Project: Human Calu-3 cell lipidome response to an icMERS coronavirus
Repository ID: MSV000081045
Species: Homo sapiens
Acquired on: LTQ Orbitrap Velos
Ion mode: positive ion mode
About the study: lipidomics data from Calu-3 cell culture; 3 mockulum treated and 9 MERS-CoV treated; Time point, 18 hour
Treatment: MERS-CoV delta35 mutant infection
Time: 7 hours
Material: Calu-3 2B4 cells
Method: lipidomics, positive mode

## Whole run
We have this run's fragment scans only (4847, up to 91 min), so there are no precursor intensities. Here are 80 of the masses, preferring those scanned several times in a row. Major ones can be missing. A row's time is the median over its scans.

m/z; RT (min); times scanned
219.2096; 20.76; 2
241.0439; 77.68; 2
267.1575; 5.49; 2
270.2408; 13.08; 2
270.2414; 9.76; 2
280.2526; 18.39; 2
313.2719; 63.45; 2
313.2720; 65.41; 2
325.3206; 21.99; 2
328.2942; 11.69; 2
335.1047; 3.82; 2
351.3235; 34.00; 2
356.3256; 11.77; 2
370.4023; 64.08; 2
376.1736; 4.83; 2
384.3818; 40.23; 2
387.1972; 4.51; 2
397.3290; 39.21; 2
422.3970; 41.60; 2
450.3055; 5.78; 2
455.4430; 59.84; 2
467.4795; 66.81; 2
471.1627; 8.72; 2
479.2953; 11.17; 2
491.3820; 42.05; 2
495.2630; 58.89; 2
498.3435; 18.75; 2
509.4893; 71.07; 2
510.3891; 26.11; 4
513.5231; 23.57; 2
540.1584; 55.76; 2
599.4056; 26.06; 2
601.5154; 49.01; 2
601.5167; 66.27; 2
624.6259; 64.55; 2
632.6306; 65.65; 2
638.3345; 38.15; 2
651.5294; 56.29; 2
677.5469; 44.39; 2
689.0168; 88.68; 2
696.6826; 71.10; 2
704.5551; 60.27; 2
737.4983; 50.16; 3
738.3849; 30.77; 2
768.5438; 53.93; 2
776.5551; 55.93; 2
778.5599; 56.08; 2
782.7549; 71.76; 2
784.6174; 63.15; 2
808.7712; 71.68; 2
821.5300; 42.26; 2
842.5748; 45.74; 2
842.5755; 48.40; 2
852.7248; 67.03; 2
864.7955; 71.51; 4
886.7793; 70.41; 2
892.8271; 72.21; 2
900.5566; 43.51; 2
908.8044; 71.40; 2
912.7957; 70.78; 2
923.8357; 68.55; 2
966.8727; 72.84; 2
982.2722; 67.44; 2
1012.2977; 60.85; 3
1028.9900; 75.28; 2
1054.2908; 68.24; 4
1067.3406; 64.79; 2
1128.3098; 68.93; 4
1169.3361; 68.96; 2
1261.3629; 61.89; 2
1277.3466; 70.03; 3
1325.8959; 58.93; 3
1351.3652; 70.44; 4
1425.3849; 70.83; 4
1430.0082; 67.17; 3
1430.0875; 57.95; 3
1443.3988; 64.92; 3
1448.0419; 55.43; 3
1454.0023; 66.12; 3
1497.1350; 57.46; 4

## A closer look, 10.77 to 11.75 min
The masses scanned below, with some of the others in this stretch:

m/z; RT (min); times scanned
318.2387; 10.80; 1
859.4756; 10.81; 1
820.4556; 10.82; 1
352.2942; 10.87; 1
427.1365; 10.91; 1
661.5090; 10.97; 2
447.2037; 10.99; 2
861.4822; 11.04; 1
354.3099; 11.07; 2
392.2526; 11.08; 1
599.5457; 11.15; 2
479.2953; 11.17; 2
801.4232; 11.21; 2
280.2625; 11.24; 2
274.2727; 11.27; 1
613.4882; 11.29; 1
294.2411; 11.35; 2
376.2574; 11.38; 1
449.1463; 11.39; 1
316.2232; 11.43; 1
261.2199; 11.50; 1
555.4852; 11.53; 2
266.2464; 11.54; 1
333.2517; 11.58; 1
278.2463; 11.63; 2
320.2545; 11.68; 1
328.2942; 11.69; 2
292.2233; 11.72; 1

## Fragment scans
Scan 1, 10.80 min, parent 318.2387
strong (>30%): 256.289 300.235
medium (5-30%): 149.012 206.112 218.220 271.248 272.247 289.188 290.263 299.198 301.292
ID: Composition C18H33NNaO2+; not identified further. Another ion of the same compound would help confirm this.

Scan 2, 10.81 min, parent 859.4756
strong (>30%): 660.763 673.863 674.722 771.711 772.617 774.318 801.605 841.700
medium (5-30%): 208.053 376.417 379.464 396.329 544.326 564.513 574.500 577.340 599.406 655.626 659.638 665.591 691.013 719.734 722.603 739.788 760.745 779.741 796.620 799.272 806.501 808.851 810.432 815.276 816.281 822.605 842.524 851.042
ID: Best ion formula, uncertain: C42H71N2O16+. Another ion of the same compound would help confirm this. Much of the strong signal is not assigned to this ion.

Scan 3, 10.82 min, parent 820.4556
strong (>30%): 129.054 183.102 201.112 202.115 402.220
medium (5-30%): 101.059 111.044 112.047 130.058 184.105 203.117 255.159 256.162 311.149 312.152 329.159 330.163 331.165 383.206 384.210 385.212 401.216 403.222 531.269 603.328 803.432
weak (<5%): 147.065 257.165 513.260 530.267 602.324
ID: Best ion formula, uncertain: C40H68NO16+. The selected precursor is its M+2 isotope peak.

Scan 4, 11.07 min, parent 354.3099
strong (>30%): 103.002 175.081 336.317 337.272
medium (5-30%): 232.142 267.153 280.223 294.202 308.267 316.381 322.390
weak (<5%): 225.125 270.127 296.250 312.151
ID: Reads as siloxane background ion. A better scan would help confirm this.

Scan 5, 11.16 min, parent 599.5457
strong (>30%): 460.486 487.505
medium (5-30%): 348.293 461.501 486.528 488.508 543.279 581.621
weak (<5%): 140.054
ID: Composition C35H67N8+; not identified further. A better scan would help confirm this.

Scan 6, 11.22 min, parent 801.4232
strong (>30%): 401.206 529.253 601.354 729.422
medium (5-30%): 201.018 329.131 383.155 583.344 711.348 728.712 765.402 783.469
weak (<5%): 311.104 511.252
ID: Best ion formula, uncertain: C40H65O16+. A better scan would help confirm this.

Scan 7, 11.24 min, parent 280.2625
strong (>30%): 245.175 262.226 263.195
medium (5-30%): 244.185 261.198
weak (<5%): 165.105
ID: Composition C18H34NO+; not identified further. A better scan would help confirm this. Much of the strong signal is not assigned to this ion.

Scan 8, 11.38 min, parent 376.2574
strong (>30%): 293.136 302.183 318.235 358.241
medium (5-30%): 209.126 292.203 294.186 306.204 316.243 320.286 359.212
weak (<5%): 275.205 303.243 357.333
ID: Best ion formula, uncertain: C21H34N3O3+. The call may need more than this one scan.

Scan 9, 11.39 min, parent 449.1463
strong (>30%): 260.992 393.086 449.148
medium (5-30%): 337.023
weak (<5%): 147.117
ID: Losses from the precursor: C4H8 to 393.086. By mass alone: 147.117 C11H15+. Ranked ion formulas (unconfirmed): C20H25N4O6S+, score 0.64. The first would be C20H24N4O6S as [M+H]+. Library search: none.

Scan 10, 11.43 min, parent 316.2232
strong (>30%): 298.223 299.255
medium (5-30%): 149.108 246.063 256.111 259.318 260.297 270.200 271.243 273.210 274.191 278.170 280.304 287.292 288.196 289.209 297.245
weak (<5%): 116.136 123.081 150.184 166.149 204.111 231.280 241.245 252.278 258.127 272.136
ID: Composition C18H31NNaO2+; not identified further. Another ion of the same compound would help confirm this.

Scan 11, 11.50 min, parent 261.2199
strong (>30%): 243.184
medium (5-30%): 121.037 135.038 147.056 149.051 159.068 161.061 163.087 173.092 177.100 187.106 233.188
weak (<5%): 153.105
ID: Best ion formula, uncertain: C18H29O+. Another ion of the same compound would help confirm this. Much of the strong signal is not assigned to this ion.

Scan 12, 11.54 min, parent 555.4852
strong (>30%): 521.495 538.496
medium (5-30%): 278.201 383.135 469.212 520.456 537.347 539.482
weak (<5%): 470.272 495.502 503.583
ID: Best ion formula, uncertain: C36H63N2O2+. A better scan would help confirm this. Much of the strong signal is not assigned to this ion.

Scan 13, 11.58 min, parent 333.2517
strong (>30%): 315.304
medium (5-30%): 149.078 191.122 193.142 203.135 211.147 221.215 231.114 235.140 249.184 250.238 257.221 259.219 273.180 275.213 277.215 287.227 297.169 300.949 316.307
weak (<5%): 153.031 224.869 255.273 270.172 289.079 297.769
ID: Best ion formula, uncertain: C20H33N2O2+. A better scan would help confirm this. Much of the strong signal is not assigned to this ion.

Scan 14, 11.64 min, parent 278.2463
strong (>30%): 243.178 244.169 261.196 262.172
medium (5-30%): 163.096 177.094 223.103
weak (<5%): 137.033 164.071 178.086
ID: Composition C18H32NO+; not identified further. A better scan would help confirm this. Much of the strong signal is not assigned to this ion.

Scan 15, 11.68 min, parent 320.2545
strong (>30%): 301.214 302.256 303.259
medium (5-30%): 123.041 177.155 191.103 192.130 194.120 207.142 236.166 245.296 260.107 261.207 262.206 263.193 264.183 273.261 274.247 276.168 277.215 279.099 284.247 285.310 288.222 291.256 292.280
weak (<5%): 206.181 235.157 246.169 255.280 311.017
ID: Best ion formula, uncertain: C18H35NNaO2+. Another ion of the same compound would help confirm this.

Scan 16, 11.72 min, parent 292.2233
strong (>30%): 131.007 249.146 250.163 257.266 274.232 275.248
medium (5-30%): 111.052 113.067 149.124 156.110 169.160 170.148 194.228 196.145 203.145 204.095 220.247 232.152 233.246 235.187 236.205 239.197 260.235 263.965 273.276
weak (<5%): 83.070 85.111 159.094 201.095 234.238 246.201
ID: Best ion formula, uncertain: C16H31NNaO2+. Another ion of the same compound would help confirm this. Much of the strong signal is not assigned to this ion.

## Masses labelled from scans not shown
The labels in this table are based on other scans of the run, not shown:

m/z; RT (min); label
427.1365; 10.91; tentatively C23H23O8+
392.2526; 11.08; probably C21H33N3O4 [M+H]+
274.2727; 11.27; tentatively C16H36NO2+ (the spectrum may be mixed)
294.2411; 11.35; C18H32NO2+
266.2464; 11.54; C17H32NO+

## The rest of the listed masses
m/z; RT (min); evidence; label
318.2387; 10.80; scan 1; probably C18H33NNaO2+
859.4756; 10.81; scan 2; tentatively C42H71N2O16+ (the spectrum may be mixed)
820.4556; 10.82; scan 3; perhaps an isotope peak of C40H68NO16+
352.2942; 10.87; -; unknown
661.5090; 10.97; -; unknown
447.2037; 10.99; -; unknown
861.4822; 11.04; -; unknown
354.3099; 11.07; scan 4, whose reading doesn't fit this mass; unknown
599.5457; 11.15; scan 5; probably C35H67N8+
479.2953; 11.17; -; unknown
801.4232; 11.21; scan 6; tentatively C40H65O16+
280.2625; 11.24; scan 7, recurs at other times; probably C18H34NO+ (the spectrum may be mixed) (perhaps background, or a peak's tail)
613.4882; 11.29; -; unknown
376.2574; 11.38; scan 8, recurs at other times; tentatively C21H34N3O3+ (perhaps background, or a peak's tail)
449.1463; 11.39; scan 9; unknown
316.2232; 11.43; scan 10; probably C18H31NNaO2+
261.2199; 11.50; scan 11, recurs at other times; tentatively C18H29O+ (the spectrum may be mixed) (perhaps background, or a peak's tail)
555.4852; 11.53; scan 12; tentatively C36H63N2O2+ (the spectrum may be mixed)
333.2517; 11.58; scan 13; tentatively C20H33N2O2+ (the spectrum may be mixed)
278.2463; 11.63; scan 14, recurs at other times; probably C18H32NO+ (the spectrum may be mixed) (perhaps background, or a peak's tail)
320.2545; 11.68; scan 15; tentatively C18H35NNaO2+
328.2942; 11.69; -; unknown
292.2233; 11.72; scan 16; tentatively C16H31NNaO2+ (the spectrum may be mixed)